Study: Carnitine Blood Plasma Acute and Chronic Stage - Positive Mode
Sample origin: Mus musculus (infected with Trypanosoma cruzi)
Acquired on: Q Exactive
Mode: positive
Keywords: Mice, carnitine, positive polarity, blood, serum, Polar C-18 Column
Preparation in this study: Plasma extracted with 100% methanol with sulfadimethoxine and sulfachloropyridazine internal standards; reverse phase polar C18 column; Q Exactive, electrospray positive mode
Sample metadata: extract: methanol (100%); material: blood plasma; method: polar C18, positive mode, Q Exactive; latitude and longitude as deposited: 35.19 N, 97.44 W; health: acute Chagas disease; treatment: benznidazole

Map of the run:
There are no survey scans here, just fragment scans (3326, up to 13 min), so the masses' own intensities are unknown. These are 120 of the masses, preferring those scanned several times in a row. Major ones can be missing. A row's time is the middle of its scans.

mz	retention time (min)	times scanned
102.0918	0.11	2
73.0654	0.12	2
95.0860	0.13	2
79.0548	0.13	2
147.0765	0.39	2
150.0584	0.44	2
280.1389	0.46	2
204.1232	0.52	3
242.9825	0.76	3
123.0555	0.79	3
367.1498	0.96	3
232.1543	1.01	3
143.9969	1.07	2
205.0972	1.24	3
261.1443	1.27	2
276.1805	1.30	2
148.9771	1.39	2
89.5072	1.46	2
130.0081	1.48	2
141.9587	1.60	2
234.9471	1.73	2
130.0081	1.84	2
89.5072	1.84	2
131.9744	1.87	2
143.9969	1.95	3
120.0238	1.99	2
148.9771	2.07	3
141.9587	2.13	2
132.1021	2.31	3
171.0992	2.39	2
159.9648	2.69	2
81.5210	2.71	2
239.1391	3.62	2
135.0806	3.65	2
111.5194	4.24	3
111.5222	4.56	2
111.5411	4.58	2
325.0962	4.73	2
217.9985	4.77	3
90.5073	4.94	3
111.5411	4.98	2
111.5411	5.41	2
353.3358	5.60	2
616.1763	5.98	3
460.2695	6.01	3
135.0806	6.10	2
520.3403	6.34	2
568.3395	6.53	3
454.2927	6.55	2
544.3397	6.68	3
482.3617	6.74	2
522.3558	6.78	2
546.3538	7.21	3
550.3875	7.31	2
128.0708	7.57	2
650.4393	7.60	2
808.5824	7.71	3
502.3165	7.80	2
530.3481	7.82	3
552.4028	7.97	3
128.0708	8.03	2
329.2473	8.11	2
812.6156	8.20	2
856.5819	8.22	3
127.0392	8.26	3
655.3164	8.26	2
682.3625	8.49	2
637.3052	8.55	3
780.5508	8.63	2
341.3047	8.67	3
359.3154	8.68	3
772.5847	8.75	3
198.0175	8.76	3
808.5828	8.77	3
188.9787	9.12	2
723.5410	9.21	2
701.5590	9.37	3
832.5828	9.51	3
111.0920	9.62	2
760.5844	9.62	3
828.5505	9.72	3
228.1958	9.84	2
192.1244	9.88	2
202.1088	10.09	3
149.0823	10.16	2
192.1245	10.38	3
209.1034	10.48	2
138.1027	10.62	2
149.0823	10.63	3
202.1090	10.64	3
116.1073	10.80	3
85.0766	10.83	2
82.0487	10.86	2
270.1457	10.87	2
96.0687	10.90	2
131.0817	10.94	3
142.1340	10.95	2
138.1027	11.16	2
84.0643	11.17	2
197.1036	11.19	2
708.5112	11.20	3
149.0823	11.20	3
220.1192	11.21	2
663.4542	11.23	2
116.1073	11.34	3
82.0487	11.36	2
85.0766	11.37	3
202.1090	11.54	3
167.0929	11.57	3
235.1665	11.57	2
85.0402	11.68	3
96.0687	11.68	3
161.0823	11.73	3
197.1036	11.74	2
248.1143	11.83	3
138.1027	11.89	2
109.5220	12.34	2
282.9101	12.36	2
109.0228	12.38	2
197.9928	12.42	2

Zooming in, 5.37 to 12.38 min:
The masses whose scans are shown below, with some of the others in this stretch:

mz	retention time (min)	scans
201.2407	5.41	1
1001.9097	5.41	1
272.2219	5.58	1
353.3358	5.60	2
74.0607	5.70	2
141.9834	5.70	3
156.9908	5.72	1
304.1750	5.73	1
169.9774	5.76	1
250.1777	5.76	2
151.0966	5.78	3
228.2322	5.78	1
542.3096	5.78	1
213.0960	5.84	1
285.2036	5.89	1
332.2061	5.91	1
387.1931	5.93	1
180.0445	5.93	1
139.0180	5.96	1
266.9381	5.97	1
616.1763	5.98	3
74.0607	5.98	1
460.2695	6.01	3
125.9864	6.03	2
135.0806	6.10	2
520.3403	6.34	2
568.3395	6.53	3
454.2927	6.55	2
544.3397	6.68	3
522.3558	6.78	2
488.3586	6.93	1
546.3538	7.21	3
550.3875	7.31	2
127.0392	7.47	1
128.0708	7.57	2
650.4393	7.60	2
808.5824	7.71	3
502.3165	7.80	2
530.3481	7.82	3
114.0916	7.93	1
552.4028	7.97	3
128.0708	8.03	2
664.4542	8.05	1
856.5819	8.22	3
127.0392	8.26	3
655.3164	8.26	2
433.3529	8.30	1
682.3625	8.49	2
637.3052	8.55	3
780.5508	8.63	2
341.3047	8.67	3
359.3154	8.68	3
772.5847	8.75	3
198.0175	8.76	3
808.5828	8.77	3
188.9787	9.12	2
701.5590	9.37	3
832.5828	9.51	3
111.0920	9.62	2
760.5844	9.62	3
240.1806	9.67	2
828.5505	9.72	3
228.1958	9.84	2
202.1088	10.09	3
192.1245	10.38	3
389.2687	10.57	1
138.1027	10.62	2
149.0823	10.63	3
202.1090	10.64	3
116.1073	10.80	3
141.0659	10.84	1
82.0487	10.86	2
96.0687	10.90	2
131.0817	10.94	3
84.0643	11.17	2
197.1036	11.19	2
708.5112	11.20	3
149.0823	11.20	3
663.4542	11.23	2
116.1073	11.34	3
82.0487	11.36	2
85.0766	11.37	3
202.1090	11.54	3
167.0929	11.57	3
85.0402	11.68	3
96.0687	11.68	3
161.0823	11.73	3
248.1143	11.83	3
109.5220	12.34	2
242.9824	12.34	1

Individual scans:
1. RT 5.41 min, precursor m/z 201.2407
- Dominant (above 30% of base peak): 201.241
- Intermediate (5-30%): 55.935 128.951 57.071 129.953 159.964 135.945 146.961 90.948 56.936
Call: Ion formula C13H30N+; adduct and structure open. The selected precursor is its M+1 isotope peak.

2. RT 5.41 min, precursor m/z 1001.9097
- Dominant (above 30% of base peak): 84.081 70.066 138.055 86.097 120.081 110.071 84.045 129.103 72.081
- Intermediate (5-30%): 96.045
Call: By mass alone: 129.103 C6H13N2O+, 120.081 C8H10N+, 110.071 C5H8N3+, 96.045 C5H6NO+, 86.097 C5H12N+, 84.081 C5H10N+, 84.045 C4H6NO+, 72.081 C4H10N+, 70.066 C4H8N+. Commonly read as 120.081 (phenylalanine immonium), 110.071 (histidine immonium), 84.081 (lysine or pipecolate immonium), though other structures fit.

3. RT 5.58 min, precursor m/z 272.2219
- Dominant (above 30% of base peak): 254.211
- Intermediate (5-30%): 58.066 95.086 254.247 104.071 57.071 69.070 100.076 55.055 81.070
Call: Ion C15H30NO3+, likely [M+H]+ of C15H29NO3; structure open.

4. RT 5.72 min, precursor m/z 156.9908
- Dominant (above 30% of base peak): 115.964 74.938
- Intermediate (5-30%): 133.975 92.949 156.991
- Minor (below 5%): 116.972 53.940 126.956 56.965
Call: Likely inorganic or metal-containing ion. Confidence 0.80.

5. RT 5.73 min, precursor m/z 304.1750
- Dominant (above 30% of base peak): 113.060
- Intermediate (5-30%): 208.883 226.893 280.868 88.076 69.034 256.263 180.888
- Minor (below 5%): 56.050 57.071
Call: Likely C=C(C)C(=O)OCCOCCOCCOC(=O)C(=C)C (C14H22O6, [M+NH4]+). Confidence 0.74.
Candidates for C14H22O6 [M+NH4]+, with the chance of each: C=C(C)C(=O)OCCOCCOCCOC(=O)C(=C)C, p=74% | something else, p=26%
Peak assignments: m/z 113.060 C6H9O2+ (*CCOC(=O)C(=C)C) | m/z 69.034 C4H5O+ (*C(=O)C(=C)C)

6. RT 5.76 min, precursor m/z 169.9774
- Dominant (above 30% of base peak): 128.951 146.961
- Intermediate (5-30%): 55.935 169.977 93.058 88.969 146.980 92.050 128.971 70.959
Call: Likely inorganic or metal-containing ion. Confidence 0.80.

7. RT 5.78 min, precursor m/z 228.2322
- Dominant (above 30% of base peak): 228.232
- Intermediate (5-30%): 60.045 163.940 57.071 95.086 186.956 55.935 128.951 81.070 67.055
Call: Ion C14H30NO+, likely [M+H]+ of C14H29NO; structure open. Confidence 0.73.
Candidates for C14H29NO [M+H]+, with the chance of each: N-dodecylacetamide, CCCCCCCCCCCCNC(C)=O, p=16% | CC(=O)NCCCCCCCCCC(C)C (in silico), p=4% | something else, p=80%
Peak assignments: m/z 228.232 precursor | m/z 95.086 C7H11+ | m/z 81.070 C6H9+ | m/z 67.055 C5H7+ | m/z 60.045 C2H6NO+ | m/z 57.071 C4H9+

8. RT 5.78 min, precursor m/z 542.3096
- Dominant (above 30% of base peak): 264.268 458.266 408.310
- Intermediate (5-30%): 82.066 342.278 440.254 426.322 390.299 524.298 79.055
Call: Ion C24H49NO10P+, likely [M+H]+ of C24H48NO10P; structure open. Confidence 0.71.
Peak assignments: m/z 524.298 C24H47NO9P+ | m/z 82.066 C5H8N+ | m/z 79.055 C6H7+

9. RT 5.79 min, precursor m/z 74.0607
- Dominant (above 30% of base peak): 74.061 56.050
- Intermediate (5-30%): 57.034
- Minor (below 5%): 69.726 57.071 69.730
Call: Tentative composition C3H8NO+. Confidence 0.89.
Candidates for C3H7NO [M+H]+, with the chance of each: 2-aminoprop-2-en-1-ol, C=C(N)CO, p=15% | N-Methylacetamide, CNC(C)=O, p=11% | Propanamide, CCC(N)=O, p=9% | 3-aminoprop-2-en-1-ol, NC=CCO, p=8% | Aminoacetone, CC(=O)CN, p=7% | something else, p=50%
Peak assignments: m/z 74.061 precursor | m/z 57.034 C3H5O+ | m/z 56.050 C3H6N+

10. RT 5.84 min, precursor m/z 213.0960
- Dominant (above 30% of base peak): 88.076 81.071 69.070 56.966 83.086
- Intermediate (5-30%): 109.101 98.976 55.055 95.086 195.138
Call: By mass alone: 109.101 C8H13+, 95.086 C7H11+, 88.076 C4H10NO+, 83.086 C6H11+, 81.071 C6H9+, 69.070 C5H9+, 55.055 C4H7+.

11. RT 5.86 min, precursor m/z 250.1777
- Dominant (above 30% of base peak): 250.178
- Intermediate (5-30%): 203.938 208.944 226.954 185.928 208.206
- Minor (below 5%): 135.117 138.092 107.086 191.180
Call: Likely inorganic or metal-containing ion. Confidence 0.80.

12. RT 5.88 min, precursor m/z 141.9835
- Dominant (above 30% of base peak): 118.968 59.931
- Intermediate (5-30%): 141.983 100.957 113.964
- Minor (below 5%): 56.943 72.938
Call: Likely inorganic or metal-containing ion. Confidence 0.80.

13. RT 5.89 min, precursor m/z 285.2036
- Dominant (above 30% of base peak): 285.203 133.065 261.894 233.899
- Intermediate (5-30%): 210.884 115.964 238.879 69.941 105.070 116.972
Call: No confident match or formula.

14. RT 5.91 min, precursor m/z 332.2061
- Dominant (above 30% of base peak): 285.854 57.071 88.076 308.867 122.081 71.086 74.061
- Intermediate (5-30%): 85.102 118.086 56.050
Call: By mass alone: 122.081 C4H12NO3+, 118.086 C5H12NO2+, 88.076 C4H10NO+, 85.102 C6H13+, 74.061 C3H8NO+, 71.086 C5H11+, 57.071 C4H9+, 56.050 C3H6N+.

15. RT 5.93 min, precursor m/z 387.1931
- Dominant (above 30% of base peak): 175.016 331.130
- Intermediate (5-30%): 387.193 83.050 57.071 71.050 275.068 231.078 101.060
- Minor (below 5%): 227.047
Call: Tentative composition C21H27N2O5+. Confidence 0.75.
Peak assignments: m/z 387.193 precursor | m/z 331.130 C17H19N2O5+ | m/z 275.068 C13H11N2O5+ | m/z 231.078 C12H11N2O3+ | m/z 227.047 C12H7N2O3+ | m/z 101.060 C5H9O2+ | m/z 83.050 C5H7O+ | m/z 71.050 C4H7O+ | m/z 57.071 C4H9+

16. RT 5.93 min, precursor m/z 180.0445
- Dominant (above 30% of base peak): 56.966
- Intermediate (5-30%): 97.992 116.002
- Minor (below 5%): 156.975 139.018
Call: Likely calcium adduct ion: CaC6H10N3O+. Confidence 0.59.

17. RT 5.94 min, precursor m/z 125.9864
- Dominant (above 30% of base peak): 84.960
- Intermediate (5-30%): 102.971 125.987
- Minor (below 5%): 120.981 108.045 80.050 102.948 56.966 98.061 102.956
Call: Likely calcium adduct ion: CaC3H4NO2+. Confidence 0.65.

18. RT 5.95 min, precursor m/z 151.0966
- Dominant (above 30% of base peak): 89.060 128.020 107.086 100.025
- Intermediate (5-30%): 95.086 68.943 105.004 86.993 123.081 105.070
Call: Likely Triethylene glycol, OCCOCCOCCO (C6H14O4, [M+H]+). Some main peaks are unassigned, so the spectrum may be mixed.

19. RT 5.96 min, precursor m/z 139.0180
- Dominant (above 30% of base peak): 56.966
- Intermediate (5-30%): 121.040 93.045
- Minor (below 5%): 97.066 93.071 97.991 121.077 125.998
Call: Likely calcium adduct ion: CaC4H7N2O+. A better scan would help confirm this. Confidence 0.90.

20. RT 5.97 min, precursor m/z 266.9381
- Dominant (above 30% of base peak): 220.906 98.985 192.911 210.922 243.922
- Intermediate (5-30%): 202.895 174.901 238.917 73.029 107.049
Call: Likely inorganic or metal-containing ion. Confidence 0.80.

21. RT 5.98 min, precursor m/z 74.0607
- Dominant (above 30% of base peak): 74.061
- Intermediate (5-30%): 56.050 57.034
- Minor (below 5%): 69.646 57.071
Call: Tentative composition C3H8NO+. Confidence 0.89.
Candidates for C3H7NO [M+H]+, with the chance of each: 2-aminoprop-2-en-1-ol, C=C(N)CO, p=15% | N-Methylacetamide, CNC(C)=O, p=11% | Propanamide, CCC(N)=O, p=9% | 3-aminoprop-2-en-1-ol, NC=CCO, p=8% | Aminoacetone, CC(=O)CN, p=7% | something else, p=50%
Peak assignments: m/z 74.061 precursor | m/z 57.034 C3H5O+ | m/z 56.050 C3H6N+

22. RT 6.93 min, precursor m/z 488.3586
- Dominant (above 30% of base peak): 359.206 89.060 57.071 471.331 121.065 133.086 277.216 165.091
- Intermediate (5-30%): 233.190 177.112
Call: Likely CC(C)(C)CC(C)(C)c1ccc(OCCOCCOCCOCCOCCOCCO)cc1 (C26H46O7, [M+NH4]+). Confidence 0.78. Class: Benzene and substituted derivatives.
Candidates for C26H46O7 [M+NH4]+, with the chance of each: CC(C)(C)CC(C)(C)c1ccc(OCCOCCOCCOCCOCCOCCO)cc1, p=78% | something else, p=22%
Peak assignments: m/z 471.331 C26H47O7+ | m/z 359.206 C18H31O7+ (*c1ccc(OCCOCCOCCOCCOCCOCCO)cc1) | m/z 233.190 C16H25O+ (*CCOc1ccc(C(C)(C)CC(C)(C)C)cc1) | m/z 165.091 C10H13O2+ | m/z 121.065 C8H9O+ | m/z 57.071 C4H9+ (*C(C)(C)C)

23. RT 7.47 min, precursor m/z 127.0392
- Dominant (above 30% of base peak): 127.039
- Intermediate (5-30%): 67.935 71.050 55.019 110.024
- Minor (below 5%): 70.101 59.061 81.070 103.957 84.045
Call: Ion formula C6H7O3+; adduct and structure open. A better scan would help confirm this.

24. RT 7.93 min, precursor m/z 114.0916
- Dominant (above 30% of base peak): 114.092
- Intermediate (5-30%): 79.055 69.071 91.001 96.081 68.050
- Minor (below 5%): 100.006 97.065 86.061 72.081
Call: Ion C6H12NO+, likely [M+H]+ of C6H11NO; structure open. Confidence 0.75.
Candidates, with the chance of each: Caprolactam, OC1=NCCCCC1 as [M+H]+, p=12% | Aminocaproic acid, NCCCCCC(=O)O as [M+H-H2O]+, p=4% | Leucine, CC(C)CC(N)C(=O)O as [M+H-H2O]+, p=4% | 3-iminohexan-2-one, CCCC(=N)C(C)=O as [M+H]+, p=3% | something else, p=77%
Peak assignments: m/z 114.092 precursor | m/z 97.065 C6H9O+ | m/z 96.081 C6H10N+ | m/z 86.061 C4H8NO+ | m/z 79.055 C6H7+ | m/z 72.081 C4H10N+ | m/z 69.071 C5H9+ | m/z 68.050 C4H6N+

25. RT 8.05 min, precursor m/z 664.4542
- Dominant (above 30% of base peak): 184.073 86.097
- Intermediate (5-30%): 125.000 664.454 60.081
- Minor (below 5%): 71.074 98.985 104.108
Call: Likely the lipid PC 26:1;O (C34H66NO9P, [M+H]+). Confidence 0.78.
Peak assignments: m/z 664.454 precursor | m/z 184.073 C5H15NO4P+ | m/z 125.000 C2H6O4P+ | m/z 86.097 C5H12N+ | m/z 60.081 C3H10N+

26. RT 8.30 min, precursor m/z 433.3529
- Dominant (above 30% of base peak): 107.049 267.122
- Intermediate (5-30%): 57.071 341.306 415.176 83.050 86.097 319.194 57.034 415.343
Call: Neutral losses: H2O to 415.343. By mass alone: 107.049 C7H7O+, 86.097 C5H12N+, 83.050 C5H7O+, 57.071 C4H9+, 57.034 C3H5O+.

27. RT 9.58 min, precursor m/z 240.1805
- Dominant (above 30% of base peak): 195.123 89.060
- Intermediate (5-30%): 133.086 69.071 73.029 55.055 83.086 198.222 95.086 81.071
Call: Ion C10H26NO5+, likely [M+NH4]+ of C10H22O5; structure open. A better scan would help confirm this. Confidence 0.91.
Candidates for C10H22O5 [M+NH4]+, with the chance of each: 3,6,9,12-Tetraoxatetradecan-1-ol, CCOCCOCCOCCOCCO, p=46% | something else, p=54%
Peak assignments: m/z 195.123 C8H19O5+ | m/z 95.086 C7H11+ | m/z 89.060 C4H9O2+ | m/z 83.086 C6H11+ | m/z 81.071 C6H9+ | m/z 73.029 C3H5O2+ | m/z 69.071 C5H9+ | m/z 55.055 C4H7+

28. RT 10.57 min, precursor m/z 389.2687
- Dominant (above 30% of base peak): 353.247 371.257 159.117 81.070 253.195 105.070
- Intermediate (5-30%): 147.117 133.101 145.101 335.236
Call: Ion formula C24H37O4+; adduct and structure open. Confidence 1.00.
Peak assignments: m/z 253.195 C19H25+ | m/z 159.117 C12H15+ | m/z 147.117 C11H15+ | m/z 145.101 C11H13+ | m/z 133.101 C10H13+ | m/z 105.070 C8H9+ | m/z 81.070 C6H9+

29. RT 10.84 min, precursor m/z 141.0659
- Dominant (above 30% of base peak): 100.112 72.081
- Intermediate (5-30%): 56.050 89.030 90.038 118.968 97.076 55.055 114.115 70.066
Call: Tentative composition C6H9N2O2+. Some main peaks are unassigned, so the spectrum may be mixed.

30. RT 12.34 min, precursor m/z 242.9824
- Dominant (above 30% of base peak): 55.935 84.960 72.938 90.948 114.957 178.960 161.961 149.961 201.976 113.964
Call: Likely inorganic or metal-containing ion. Confidence 0.80.

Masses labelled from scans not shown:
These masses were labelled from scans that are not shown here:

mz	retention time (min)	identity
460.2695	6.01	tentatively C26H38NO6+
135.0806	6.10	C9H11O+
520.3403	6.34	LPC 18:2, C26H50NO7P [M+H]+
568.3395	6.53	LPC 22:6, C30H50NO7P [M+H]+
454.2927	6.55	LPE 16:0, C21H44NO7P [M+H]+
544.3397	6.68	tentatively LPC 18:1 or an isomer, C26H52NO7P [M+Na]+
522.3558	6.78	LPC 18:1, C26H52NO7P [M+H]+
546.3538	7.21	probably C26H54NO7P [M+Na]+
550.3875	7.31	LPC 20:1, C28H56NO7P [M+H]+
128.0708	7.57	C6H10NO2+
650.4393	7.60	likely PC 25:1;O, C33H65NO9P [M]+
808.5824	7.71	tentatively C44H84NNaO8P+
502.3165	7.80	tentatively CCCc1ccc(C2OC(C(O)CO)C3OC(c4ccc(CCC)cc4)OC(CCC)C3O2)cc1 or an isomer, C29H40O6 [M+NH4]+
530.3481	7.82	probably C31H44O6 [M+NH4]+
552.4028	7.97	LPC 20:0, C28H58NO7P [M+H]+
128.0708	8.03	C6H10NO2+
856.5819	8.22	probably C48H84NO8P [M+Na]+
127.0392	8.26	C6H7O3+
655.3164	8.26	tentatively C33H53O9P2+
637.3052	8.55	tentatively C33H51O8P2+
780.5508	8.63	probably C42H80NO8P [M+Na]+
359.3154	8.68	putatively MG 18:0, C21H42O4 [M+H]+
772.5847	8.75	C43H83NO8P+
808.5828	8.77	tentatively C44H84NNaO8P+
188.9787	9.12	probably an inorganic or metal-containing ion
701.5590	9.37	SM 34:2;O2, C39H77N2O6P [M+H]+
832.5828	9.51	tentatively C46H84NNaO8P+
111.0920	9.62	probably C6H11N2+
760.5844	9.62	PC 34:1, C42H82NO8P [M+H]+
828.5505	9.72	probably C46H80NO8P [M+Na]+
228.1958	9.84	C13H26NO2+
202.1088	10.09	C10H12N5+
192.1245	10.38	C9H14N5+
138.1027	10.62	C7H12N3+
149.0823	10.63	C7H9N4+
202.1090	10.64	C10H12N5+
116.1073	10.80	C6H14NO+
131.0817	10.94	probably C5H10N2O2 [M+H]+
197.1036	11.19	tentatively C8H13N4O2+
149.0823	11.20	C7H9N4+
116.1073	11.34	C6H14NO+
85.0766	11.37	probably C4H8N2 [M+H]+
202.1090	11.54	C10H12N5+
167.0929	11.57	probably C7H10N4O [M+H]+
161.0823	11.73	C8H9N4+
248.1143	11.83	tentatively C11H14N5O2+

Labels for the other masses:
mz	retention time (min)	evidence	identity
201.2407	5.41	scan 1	perhaps an isotope peak of C13H30N+
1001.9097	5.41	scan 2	unassigned
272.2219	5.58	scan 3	probably C15H29NO3 [M+H]+
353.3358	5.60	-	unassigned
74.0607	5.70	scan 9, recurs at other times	tentatively C3H8NO+ (perhaps background, or a peak's tail)
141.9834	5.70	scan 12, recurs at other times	probably an inorganic or metal-containing ion (perhaps background, or a peak's tail)
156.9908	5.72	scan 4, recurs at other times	probably an inorganic or metal-containing ion (perhaps background, or a peak's tail)
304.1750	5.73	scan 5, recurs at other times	likely C=C(C)C(=O)OCCOCCOCCOC(=O)C(=C)C, C14H22O6 [M+NH4]+, usually a lab contaminant (perhaps background, or a peak's tail)
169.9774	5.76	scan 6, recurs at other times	probably an inorganic or metal-containing ion (perhaps background, or a peak's tail)
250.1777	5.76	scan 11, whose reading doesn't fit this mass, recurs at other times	unassigned (perhaps background, or a peak's tail)
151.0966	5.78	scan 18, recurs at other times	likely Triethylene glycol, C6H14O4 [M+H]+ (the spectrum may be mixed), usually a lab contaminant (perhaps background, or a peak's tail)
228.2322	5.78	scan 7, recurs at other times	probably C14H29NO [M+H]+ (perhaps background, or a peak's tail)
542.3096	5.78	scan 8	probably C24H48NO10P [M+H]+
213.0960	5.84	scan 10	unassigned
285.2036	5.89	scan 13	unassigned
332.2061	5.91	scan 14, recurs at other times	unassigned (perhaps background, or a peak's tail)
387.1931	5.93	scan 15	tentatively C21H27N2O5+
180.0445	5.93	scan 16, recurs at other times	probably a calcium adduct ion (perhaps background, or a peak's tail)
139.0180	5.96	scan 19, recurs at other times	probably a calcium adduct ion (perhaps background, or a peak's tail)
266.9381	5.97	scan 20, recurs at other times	probably an inorganic or metal-containing ion (perhaps background, or a peak's tail)
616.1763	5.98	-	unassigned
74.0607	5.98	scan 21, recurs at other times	tentatively C3H8NO+ (perhaps background, or a peak's tail)
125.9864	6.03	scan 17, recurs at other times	probably a calcium adduct ion (perhaps background, or a peak's tail)
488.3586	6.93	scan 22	likely CC(C)(C)CC(C)(C)c1ccc(OCCOCCOCCOCCOCCOCCO)cc1, C26H46O7 [M+NH4]+, usually a lab contaminant
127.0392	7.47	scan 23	probably C6H7O3+
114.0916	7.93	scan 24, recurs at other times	probably C6H11NO [M+H]+ (perhaps background, or a peak's tail)
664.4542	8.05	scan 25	likely PC 26:1;O, C34H66NO9P [M+H]+
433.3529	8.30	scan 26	unassigned
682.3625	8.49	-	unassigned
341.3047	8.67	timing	probably [M+H-H2O]+ of the molecule that gives 359.3154 (putatively MG 18:0)
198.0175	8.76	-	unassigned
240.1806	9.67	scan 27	probably C10H22O5 [M+NH4]+
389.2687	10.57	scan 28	C24H37O4+
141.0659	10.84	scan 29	tentatively C6H9N2O2+ (the spectrum may be mixed)
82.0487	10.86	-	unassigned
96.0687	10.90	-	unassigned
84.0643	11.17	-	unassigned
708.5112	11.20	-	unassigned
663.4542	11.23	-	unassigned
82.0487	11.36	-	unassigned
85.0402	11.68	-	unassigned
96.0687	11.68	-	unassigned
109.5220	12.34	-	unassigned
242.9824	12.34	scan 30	probably an inorganic or metal-containing ion

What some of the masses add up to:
- At 8.68 min, 2 masses probably come from one molecule, putatively MG 18:0 (C21H42O4): 359.3154 [M+H]+ and 341.3047 [M+H-H2O]+.